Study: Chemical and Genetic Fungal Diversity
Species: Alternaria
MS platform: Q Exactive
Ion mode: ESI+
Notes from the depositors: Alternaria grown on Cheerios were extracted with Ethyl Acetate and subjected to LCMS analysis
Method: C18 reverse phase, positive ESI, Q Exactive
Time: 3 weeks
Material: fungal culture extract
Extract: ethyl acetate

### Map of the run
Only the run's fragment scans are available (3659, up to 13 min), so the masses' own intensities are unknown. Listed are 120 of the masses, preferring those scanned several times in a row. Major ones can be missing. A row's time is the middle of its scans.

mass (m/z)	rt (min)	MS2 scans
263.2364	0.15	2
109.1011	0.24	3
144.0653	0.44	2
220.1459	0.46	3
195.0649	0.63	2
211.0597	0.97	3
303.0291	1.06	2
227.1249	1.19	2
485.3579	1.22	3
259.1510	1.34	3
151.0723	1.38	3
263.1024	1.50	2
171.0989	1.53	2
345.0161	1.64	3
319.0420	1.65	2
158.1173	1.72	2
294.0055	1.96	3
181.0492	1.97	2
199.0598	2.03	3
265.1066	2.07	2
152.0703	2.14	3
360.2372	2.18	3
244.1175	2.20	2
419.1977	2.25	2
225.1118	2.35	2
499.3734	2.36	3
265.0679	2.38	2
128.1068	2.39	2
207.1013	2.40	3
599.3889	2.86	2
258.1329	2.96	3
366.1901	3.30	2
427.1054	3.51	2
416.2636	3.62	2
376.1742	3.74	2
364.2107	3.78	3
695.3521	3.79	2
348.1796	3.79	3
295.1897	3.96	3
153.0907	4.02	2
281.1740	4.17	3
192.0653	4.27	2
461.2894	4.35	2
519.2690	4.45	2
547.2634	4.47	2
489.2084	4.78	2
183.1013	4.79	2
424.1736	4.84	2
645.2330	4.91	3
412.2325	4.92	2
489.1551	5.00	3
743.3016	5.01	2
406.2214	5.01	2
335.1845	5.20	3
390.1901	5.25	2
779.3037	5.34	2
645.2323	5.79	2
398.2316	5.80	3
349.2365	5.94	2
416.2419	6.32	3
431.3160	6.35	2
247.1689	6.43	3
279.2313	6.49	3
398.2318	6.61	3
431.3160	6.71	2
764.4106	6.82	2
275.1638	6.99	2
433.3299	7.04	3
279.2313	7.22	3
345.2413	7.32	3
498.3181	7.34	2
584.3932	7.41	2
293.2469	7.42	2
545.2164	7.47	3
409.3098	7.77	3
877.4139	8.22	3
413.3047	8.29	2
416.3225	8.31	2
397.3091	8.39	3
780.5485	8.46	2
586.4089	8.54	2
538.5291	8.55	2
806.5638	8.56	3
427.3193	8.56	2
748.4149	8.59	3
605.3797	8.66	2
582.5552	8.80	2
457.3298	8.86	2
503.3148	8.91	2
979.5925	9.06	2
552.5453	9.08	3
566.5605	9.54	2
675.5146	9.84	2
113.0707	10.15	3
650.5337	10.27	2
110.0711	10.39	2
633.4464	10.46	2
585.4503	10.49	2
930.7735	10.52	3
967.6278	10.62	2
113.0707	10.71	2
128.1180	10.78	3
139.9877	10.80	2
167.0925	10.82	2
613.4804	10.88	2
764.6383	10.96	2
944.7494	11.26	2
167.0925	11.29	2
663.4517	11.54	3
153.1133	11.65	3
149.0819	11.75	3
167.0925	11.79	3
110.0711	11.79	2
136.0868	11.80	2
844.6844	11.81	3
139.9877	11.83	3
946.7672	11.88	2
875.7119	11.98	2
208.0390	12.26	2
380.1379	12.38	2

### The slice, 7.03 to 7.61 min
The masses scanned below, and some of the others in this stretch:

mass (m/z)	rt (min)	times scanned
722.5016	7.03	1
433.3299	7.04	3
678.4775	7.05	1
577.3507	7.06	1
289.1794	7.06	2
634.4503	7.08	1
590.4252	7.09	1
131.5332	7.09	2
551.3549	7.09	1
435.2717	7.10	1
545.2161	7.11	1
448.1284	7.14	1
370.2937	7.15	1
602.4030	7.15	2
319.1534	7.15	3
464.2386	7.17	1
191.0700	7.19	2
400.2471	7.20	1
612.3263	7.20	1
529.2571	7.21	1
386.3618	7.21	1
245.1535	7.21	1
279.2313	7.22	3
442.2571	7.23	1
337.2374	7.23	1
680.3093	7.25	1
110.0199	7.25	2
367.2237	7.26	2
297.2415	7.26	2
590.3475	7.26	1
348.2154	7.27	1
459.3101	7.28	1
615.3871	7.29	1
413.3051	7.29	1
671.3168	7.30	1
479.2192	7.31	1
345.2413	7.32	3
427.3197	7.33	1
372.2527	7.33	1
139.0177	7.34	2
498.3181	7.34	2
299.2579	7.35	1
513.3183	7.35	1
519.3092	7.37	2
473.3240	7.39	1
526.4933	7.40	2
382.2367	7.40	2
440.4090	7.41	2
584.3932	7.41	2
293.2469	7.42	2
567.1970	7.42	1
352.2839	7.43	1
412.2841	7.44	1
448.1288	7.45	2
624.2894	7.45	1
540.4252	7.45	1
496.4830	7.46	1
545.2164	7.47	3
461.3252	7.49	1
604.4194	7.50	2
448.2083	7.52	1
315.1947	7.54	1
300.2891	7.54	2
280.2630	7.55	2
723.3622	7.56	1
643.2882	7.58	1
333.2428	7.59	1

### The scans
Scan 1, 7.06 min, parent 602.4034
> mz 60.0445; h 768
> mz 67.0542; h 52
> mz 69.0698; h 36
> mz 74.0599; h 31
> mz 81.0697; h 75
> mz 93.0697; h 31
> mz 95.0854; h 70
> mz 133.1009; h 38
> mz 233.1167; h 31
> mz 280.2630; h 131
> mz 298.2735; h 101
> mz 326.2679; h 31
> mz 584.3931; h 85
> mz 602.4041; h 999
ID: Tentative composition C35H56NO7+. Estimated probability 0.81.
Peak formulas, by exact mass: 602.4041: C35H56NO7+ precursor; 584.3931: C35H54NO6+; 326.2679: C19H36NO3+; 298.2735: C18H36NO2+; 280.2630: C18H34NO+; 233.1167: C14H17O3+; 95.0854: C7H11+; 93.0697: C7H9+; 81.0697: C6H9+; 74.0599: C3H8NO+; 69.0698: C5H9+; 67.0542: C5H7+; 60.0445: C2H6NO+

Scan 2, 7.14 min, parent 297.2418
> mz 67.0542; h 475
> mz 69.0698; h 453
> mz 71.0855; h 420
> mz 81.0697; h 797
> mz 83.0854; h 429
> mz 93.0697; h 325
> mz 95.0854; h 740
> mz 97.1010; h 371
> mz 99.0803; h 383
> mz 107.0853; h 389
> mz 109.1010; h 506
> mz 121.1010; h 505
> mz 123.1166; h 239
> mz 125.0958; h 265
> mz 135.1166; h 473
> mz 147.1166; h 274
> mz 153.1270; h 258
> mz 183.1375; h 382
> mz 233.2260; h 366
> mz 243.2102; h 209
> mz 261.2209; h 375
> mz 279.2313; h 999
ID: A weak lead: FA 18:1;O2, C18H34O4, [M+H-H2O]+. Estimated probability 0.53.
Peak formulas, by exact mass: 279.2313: C18H31O2+; 261.2209: C18H29O+; 243.2102: C18H27+; 233.2260: C17H29+; 183.1375: C11H19O2+; 153.1270: C10H17O+; 147.1166: C11H15+; 135.1166: C10H15+; 125.0958: C8H13O+; 123.1166: C9H15+; 121.1010: C9H13+; 109.1010: C8H13+; 107.0853: C8H11+; 99.0803: C6H11O+; 97.1010: C7H13+; 95.0854: C7H11+; 93.0697: C7H9+; 83.0854: C6H11+; 81.0697: C6H9+; 71.0855: C5H11+; 69.0698: C5H9+; 67.0542: C5H7+

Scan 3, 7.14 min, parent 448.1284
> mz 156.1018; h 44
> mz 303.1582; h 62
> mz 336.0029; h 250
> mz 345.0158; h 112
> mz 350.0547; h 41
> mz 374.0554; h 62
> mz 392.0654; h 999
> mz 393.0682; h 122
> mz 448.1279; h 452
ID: Likely metal adduct ion. Estimated probability 0.50.

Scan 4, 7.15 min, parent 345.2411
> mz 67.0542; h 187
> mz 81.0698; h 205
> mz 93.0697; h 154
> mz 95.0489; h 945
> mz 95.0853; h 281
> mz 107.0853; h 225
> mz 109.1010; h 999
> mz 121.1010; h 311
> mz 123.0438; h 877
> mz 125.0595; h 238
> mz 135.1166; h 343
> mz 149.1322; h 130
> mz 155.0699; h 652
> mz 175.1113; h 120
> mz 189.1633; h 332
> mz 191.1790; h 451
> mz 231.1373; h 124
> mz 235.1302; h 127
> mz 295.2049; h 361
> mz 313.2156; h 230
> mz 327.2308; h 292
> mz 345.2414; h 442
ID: The ion is C22H33O3+. Estimated probability 1.00. Likely class: Prenol lipids.
Peak formulas, by exact mass: 345.2414: C22H33O3+ precursor; 327.2308: C22H31O2+; 313.2156: C21H29O2+; 295.2049: C21H27O+; 231.1373: C15H19O2+; 191.1790: C14H23+; 189.1633: C14H21+; 175.1113: C12H15O+; 155.0699: C8H11O3+; 149.1322: C11H17+; 135.1166: C10H15+; 125.0595: C7H9O2+; 123.0438: C7H7O2+; 121.1010: C9H13+; 109.1010: C8H13+; 107.0853: C8H11+; 95.0853: C7H11+; 95.0489: C6H7O+; 93.0697: C7H9+; 81.0698: C6H9+; 67.0542: C5H7+

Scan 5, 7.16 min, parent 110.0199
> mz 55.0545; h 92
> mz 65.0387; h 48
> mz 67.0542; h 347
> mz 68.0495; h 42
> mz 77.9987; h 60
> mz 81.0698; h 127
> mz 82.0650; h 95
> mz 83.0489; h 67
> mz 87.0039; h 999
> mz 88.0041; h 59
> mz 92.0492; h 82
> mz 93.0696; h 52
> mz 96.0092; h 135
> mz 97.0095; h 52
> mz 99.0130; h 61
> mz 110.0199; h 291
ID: Likely inorganic or metal-containing ion. This scan alone may not settle the call. Estimated probability 0.89.

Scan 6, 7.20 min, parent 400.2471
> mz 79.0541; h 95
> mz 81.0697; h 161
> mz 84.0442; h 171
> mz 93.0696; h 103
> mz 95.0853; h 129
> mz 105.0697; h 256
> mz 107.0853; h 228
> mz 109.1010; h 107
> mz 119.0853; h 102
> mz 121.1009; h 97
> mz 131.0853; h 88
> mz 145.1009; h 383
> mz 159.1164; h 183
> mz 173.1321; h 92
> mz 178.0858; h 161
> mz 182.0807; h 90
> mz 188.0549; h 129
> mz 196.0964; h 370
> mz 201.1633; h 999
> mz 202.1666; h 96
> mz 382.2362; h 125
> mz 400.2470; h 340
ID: Tentative: Altersetin (C24H33NO4, [M+H]+), CC=CC=CC1C=CC2CC(C)CCC2C1(C)C(O)=C1C(=O)C(C(C)O)N=C1O, or a close isomer. The isomer CC=CC=CC1C=CC2CC(C)CCC2C1(C)C(=O)c1c(O)[nH]c(C(C)O)c1O fits about as well. Belongs to Organoheterocyclic compounds > Pyrrolines.
Peak formulas, by exact mass: 400.2470: C24H34NO4+ precursor; 382.2362: C24H32NO3+; 201.1633: C15H21+; 196.0964: C10H14NO3+; 182.0807: C9H12NO3+; 178.0858: C10H12NO2+; 173.1321: C13H17+; 159.1164: C12H15+; 145.1009: C11H13+; 131.0853: C10H11+; 121.1009: C9H13+; 119.0853: C9H11+; 109.1010: C8H13+; 107.0853: C8H11+; 105.0697: C8H9+; 95.0853: C7H11+; 93.0696: C7H9+; 84.0442: C4H6NO+; 81.0697: C6H9+; 79.0541: C6H7+

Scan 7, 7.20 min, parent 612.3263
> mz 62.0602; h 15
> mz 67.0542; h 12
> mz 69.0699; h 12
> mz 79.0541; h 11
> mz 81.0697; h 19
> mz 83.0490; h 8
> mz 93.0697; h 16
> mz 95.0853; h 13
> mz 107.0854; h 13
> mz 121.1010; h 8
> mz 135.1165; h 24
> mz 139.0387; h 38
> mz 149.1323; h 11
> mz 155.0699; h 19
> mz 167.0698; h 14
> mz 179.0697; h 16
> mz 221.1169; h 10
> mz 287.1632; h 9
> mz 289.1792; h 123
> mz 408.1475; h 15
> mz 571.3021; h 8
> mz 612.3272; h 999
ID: By mass alone: 155.0699 C8H11O3+, 149.1323 C11H17+, 139.0387 C7H7O3+, 135.1165 C10H15+, 121.1010 C9H13+, 107.0854 C8H11+, 95.0853 C7H11+, 93.0697 C7H9+, 83.0490 C5H7O+, 81.0697 C6H9+, 79.0541 C6H7+, 69.0699 C5H9+, 67.0542 C5H7+, 62.0602 C2H8NO+. Tentative formulas, best first: C33H46N3O8+ 0.38.

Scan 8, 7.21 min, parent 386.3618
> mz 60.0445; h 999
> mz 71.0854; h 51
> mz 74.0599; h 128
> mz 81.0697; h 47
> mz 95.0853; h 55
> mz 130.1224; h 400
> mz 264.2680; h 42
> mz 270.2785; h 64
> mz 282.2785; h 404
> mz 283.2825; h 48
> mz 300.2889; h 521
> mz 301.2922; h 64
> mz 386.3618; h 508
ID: The ion is C23H48NO3+. Estimated probability 0.96.
Peak formulas, by exact mass: 386.3618: C23H48NO3+ precursor; 300.2889: C18H38NO2+; 282.2785: C18H36NO+; 270.2785: C17H36NO+; 130.1224: C7H16NO+; 95.0853: C7H11+; 81.0697: C6H9+; 74.0599: C3H8NO+; 71.0854: C5H11+; 60.0445: C2H6NO+

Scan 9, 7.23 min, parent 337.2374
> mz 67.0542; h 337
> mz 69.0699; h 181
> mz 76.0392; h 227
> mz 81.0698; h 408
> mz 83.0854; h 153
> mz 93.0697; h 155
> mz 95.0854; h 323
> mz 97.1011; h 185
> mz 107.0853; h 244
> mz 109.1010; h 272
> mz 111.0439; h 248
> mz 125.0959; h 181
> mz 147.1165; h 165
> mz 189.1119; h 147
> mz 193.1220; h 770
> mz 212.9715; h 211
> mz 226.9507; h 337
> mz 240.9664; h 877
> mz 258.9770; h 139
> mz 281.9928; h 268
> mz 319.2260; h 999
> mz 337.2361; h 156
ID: Ion C20H33O4+, likely [M+H]+ of C20H32O4; structure open. Estimated probability 0.96.
Peak formulas, by exact mass: 337.2361: C20H33O4+ precursor; 319.2260: C20H31O3+; 193.1220: C12H17O2+; 189.1119: C9H17O4+; 147.1165: C11H15+; 125.0959: C8H13O+; 111.0439: C6H7O2+; 109.1010: C8H13+; 107.0853: C8H11+; 97.1011: C7H13+; 95.0854: C7H11+; 93.0697: C7H9+; 83.0854: C6H11+; 81.0698: C6H9+; 69.0699: C5H9+; 67.0542: C5H7+

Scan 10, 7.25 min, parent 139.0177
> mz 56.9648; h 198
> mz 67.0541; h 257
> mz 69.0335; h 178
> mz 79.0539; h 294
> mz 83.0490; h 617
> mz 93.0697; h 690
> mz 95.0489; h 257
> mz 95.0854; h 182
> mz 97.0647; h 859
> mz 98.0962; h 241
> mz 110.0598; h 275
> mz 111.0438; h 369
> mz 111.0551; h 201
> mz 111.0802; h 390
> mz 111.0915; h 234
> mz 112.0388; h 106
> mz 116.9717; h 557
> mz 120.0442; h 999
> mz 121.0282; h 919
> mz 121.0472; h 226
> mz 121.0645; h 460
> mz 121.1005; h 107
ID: No annotation.

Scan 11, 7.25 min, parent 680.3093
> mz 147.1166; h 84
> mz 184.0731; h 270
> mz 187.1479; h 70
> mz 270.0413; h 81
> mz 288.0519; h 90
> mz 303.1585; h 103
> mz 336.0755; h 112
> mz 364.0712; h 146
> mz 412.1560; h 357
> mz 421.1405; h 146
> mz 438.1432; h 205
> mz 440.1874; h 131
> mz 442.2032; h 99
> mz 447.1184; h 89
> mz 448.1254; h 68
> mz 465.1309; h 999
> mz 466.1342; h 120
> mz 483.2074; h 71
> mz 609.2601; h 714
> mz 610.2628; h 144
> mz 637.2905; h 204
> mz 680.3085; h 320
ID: By mass alone: 147.1166 C11H15+.

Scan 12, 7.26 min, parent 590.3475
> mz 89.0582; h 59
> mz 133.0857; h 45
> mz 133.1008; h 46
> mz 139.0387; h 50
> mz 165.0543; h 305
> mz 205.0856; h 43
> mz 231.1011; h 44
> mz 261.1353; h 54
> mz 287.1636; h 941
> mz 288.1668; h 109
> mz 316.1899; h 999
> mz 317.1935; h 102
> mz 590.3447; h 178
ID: Tentative composition C36H48NO6+. Another ion of the same compound would help confirm this. Estimated probability 0.87.
Peak formulas, by exact mass: 590.3447: C36H48NO6+ precursor; 316.1899: C19H26NO3+; 287.1636: C18H23O3+; 231.1011: C14H15O3+; 205.0856: C12H13O3+; 165.0543: C9H9O3+; 139.0387: C7H7O3+

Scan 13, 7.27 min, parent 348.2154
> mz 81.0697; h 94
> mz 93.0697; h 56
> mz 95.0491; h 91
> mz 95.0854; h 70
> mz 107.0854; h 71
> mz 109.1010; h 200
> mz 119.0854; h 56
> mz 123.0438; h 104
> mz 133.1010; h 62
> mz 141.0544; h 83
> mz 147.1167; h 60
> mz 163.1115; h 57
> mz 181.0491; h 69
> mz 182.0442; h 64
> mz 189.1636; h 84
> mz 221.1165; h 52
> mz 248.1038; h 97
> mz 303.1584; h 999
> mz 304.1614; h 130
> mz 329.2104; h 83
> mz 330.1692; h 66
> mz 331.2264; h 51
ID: Tentative composition C20H30NO4+. Estimated probability 0.59.
Peak formulas, by exact mass: 303.1584: C18H23O4+; 221.1165: C13H17O3+; 189.1636: C14H21+; 182.0442: C8H8NO4+; 181.0491: C9H9O4+; 163.1115: C11H15O+; 147.1167: C11H15+; 141.0544: C7H9O3+; 123.0438: C7H7O2+; 119.0854: C9H11+; 109.1010: C8H13+; 107.0854: C8H11+; 95.0854: C7H11+; 95.0491: C6H7O+; 93.0697: C7H9+; 81.0697: C6H9+

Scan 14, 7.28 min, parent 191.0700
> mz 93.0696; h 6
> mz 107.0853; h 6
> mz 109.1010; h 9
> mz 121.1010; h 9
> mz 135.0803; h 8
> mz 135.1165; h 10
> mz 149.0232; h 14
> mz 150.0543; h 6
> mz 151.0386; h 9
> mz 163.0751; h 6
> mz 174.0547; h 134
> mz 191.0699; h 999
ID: Probably not a sample metabolite as such: calcium adduct ion, CaC5H15N2O3+. Estimated probability 0.57.

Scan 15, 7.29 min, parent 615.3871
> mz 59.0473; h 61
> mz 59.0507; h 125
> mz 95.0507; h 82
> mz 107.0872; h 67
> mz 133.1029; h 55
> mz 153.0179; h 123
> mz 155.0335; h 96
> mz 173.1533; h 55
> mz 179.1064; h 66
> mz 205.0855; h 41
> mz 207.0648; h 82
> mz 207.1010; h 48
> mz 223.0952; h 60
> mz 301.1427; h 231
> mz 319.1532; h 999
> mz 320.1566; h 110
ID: By mass alone: 173.1533 C10H21O2+, 155.0335 C7H7O4+.

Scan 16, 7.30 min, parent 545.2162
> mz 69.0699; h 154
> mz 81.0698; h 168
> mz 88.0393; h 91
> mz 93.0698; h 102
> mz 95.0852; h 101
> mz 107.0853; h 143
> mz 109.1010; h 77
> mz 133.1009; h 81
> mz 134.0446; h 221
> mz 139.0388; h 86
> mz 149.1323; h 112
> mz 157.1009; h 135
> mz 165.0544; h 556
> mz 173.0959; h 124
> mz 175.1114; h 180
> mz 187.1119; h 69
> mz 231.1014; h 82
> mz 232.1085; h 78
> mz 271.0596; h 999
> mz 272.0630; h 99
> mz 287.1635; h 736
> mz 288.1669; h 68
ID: By mass alone: 157.1009 C12H13+, 149.1323 C11H17+, 139.0388 C7H7O3+, 109.1010 C8H13+, 107.0853 C8H11+, 95.0852 C7H11+, 93.0698 C7H9+, 88.0393 C3H6NO2+, 81.0698 C6H9+, 69.0699 C5H9+.

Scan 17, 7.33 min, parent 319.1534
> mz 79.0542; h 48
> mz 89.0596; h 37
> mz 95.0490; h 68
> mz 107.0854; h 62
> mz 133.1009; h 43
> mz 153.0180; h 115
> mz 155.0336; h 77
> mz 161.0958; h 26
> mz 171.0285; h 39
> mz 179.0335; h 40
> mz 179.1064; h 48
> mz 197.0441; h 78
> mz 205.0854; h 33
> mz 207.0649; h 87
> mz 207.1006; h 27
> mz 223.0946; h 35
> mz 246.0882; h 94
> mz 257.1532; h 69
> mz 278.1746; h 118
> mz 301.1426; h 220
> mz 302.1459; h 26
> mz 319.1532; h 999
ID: Ion C18H23O5+, likely [M+H]+ of C18H22O5; structure open. Estimated probability 0.83.
Peak formulas, by exact mass: 319.1532: C18H23O5+ precursor; 301.1426: C18H21O4+; 257.1532: C17H21O2+; 246.0882: C14H14O4+•; 207.1006: C12H15O3+; 207.0649: C11H11O4+; 205.0854: C12H13O3+; 197.0441: C9H9O5+; 179.1064: C11H15O2+; 179.0335: C9H7O4+; 171.0285: C7H7O5+; 161.0958: C11H13O+; 155.0336: C7H7O4+; 153.0180: C7H5O4+; 107.0854: C8H11+; 95.0490: C6H7O+; 79.0542: C6H7+

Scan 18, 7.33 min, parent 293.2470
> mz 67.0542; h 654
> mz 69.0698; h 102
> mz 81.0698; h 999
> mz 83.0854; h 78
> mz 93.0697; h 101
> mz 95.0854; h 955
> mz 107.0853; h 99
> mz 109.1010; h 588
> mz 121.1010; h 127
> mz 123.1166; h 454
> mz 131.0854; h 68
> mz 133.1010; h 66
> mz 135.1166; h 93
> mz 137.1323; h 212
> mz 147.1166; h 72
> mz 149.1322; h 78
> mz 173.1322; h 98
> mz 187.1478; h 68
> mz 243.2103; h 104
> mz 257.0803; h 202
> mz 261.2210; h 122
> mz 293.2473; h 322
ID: A weak lead: FA 18:3 methyl ester, C19H32O2, [M+H]+. Estimated probability 0.84.
Peak formulas, by exact mass: 293.2473: C19H33O2+ precursor; 261.2210: C18H29O+; 243.2103: C18H27+; 149.1322: C11H17+; 147.1166: C11H15+; 137.1323: C10H17+; 135.1166: C10H15+; 131.0854: C10H11+; 123.1166: C9H15+; 121.1010: C9H13+; 109.1010: C8H13+; 107.0853: C8H11+; 95.0854: C7H11+; 93.0697: C7H9+; 83.0854: C6H11+; 81.0698: C6H9+; 69.0698: C5H9+; 67.0542: C5H7+

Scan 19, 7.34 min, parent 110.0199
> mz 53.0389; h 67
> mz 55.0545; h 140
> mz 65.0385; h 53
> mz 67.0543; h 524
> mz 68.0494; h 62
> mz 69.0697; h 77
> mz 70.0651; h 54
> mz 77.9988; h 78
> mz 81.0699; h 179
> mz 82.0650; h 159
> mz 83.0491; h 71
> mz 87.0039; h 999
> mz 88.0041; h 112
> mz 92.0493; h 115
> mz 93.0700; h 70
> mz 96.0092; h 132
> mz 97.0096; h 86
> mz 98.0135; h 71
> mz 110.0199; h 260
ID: Likely inorganic or metal-containing ion. This scan alone may not settle the call. Estimated probability 0.89.

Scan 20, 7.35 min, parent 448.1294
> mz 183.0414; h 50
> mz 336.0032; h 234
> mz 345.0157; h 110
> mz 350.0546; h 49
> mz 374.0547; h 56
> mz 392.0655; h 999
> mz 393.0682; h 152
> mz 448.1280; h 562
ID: Likely metal adduct ion. Estimated probability 0.50.

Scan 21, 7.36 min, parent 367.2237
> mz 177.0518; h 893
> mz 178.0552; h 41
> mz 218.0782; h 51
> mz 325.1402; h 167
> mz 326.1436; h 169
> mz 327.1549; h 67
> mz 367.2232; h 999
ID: Ion C22H32NaO3+, likely [M+Na]+ of C22H32O3; structure open. Estimated probability 0.89.
Chance of each structure for C22H32O3 [M+Na]+: Tricycloalternarene 4b, COC1CCC2=C(CC3C(C(C)CCC=C(C)C)=CCC3(C)O2)C1=O, p=0.17; Tricycloalternarene 4a, COC1CCC(=O)C2=C1OC1(C)CC=C(C(C)CCC=C(C)C)C1C2, p=0.13; COC1CCC(=O)C(CC2C(C)=CC=C2C(C)CCC=C(C)C)=C1O (in silico), p=0.03; none of these, p=0.67
Peak formulas, by exact mass: 367.2232: C22H32NaO3+ precursor; 177.0518: C8H10NaO3+

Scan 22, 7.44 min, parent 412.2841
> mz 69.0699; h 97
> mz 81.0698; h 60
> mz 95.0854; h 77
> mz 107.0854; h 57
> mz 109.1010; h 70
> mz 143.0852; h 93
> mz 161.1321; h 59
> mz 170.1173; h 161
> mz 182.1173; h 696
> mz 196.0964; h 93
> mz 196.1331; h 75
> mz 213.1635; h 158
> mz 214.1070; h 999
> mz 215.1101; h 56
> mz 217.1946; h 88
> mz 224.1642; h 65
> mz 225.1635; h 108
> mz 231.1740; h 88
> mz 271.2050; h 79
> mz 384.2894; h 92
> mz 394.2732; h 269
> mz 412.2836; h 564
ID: The ion is C26H38NO3+. Estimated probability 0.99. Likely class: Prenol lipids.
Peak formulas, by exact mass: 412.2836: C26H38NO3+ precursor; 394.2732: C26H36NO2+; 384.2894: C25H38NO2+; 271.2050: C19H27O+; 231.1740: C16H23O+; 225.1635: C17H21+; 224.1642: C13H22NO2+; 217.1946: C16H25+; 213.1635: C16H21+; 196.1331: C11H18NO2+; 196.0964: C10H14NO3+; 182.1173: C10H16NO2+; 170.1173: C9H16NO2+; 161.1321: C12H17+; 143.0852: C11H11+; 109.1010: C8H13+; 107.0854: C8H11+; 95.0854: C7H11+; 81.0698: C6H9+; 69.0699: C5H9+

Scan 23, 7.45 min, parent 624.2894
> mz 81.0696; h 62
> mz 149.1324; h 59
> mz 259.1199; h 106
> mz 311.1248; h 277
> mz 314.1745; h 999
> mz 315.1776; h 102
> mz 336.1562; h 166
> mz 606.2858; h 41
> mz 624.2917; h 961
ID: By mass alone: 149.1324 C11H17+, 81.0696 C6H9+.

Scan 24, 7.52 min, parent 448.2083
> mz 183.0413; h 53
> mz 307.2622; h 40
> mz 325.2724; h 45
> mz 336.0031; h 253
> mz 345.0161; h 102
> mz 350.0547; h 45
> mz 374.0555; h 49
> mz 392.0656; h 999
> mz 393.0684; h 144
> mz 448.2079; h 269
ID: Tentative composition C25H31NNaO5+. Another ion of the same compound would help confirm this. Some main peaks are unassigned, so the spectrum may be mixed.

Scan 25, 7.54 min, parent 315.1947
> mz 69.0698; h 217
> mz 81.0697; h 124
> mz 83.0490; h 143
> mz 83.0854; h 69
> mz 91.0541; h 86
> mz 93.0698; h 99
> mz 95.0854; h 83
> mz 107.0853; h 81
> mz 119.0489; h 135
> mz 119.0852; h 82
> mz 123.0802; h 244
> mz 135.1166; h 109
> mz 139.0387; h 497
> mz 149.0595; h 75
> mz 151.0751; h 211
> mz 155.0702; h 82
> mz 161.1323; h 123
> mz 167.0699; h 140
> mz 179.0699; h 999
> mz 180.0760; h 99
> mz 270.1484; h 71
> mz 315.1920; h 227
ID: Ion C20H27O3+, likely [M+H]+ of C20H26O3; structure open. Estimated probability 0.72.
Peak formulas, by exact mass: 315.1920: C20H27O3+ precursor; 179.0699: C10H11O3+; 167.0699: C9H11O3+; 161.1323: C12H17+; 155.0702: C8H11O3+; 151.0751: C9H11O2+; 149.0595: C9H9O2+; 139.0387: C7H7O3+; 135.1166: C10H15+; 123.0802: C8H11O+; 119.0852: C9H11+; 119.0489: C8H7O+; 107.0853: C8H11+; 95.0854: C7H11+; 93.0698: C7H9+; 91.0541: C7H7+; 83.0854: C6H11+; 83.0490: C5H7O+; 81.0697: C6H9+; 69.0698: C5H9+

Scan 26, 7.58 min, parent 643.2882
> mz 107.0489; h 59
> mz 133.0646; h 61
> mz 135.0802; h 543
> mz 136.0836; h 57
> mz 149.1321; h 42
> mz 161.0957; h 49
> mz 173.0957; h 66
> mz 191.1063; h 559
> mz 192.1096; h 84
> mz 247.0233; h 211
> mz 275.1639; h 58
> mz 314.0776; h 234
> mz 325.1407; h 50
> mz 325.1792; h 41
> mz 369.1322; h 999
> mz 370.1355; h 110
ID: By mass alone: 135.0802 C9H11O+, 107.0489 C7H7O+. Tentative formulas, best first: C30H47N2O11S+ 0.25.

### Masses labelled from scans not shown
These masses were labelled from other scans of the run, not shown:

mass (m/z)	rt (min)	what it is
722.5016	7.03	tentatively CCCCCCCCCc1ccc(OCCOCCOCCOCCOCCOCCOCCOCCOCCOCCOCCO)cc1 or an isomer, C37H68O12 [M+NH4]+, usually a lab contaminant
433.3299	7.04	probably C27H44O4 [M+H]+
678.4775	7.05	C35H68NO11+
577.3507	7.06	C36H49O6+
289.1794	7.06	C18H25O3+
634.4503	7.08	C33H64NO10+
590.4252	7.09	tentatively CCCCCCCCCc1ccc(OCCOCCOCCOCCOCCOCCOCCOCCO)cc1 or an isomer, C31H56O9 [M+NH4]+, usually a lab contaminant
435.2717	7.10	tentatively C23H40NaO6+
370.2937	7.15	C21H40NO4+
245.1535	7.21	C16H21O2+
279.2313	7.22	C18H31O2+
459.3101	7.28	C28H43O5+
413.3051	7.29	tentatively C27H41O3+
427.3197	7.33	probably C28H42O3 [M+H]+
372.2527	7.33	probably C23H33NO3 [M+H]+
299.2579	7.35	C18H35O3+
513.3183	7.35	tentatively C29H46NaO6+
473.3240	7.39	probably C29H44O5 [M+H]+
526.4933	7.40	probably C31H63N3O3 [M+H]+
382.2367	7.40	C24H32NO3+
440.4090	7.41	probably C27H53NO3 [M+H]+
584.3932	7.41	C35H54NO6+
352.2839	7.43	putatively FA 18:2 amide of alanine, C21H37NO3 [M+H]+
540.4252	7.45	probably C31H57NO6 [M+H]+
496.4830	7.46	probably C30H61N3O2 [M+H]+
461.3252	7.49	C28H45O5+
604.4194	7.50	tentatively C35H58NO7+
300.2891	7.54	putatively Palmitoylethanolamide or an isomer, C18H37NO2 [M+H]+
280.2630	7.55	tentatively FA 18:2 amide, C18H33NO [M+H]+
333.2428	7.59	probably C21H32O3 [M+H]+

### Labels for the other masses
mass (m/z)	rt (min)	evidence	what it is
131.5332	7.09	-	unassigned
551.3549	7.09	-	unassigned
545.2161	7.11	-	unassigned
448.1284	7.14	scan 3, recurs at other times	probably a metal adduct ion (perhaps background, or a peak's tail)
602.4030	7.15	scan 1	tentatively C35H56NO7+
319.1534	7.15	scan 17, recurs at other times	probably C18H22O5 [M+H]+ (perhaps background, or a peak's tail)
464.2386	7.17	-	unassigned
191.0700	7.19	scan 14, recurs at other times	probably a calcium adduct ion (perhaps background, or a peak's tail)
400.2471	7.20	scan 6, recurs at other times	tentatively Altersetin or an isomer, C24H33NO4 [M+H]+ (perhaps background, or a peak's tail)
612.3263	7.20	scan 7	unassigned
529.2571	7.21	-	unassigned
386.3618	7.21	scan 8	C23H48NO3+
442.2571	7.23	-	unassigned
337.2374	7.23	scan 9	probably C20H32O4 [M+H]+
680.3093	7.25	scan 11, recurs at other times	unassigned (perhaps background, or a peak's tail)
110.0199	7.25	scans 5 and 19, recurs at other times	probably an inorganic or metal-containing ion (perhaps background, or a peak's tail)
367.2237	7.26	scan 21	probably C22H32O3 [M+Na]+
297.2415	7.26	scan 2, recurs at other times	tentatively FA 18:1;O2, C18H34O4 [M+H-H2O]+ (perhaps background, or a peak's tail)
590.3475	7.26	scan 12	tentatively C36H48NO6+
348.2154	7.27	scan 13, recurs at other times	tentatively C20H30NO4+ (perhaps background, or a peak's tail)
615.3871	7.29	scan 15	unassigned
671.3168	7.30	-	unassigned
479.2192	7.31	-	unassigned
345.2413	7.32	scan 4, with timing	probably [M+H]+ of the molecule that gives 367.2237 (C22H32O3)
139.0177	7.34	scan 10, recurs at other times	unassigned (perhaps background, or a peak's tail)
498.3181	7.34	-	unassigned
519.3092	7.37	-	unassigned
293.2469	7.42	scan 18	tentatively FA 18:3 methyl ester, C19H32O2 [M+H]+
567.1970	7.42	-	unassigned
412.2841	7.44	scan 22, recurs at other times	C26H38NO3+ (perhaps background, or a peak's tail)
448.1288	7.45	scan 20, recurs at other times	probably a metal adduct ion (perhaps background, or a peak's tail)
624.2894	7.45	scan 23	unassigned
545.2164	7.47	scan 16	unassigned
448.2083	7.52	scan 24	tentatively C25H31NNaO5+ (the spectrum may be mixed)
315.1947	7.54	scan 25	probably C20H26O3 [M+H]+
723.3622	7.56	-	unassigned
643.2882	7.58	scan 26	unassigned

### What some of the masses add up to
- At 7.26 min, 2 masses probably come from one molecule, C22H32O3: 367.2237 [M+Na]+ and 345.2413 [M+H]+.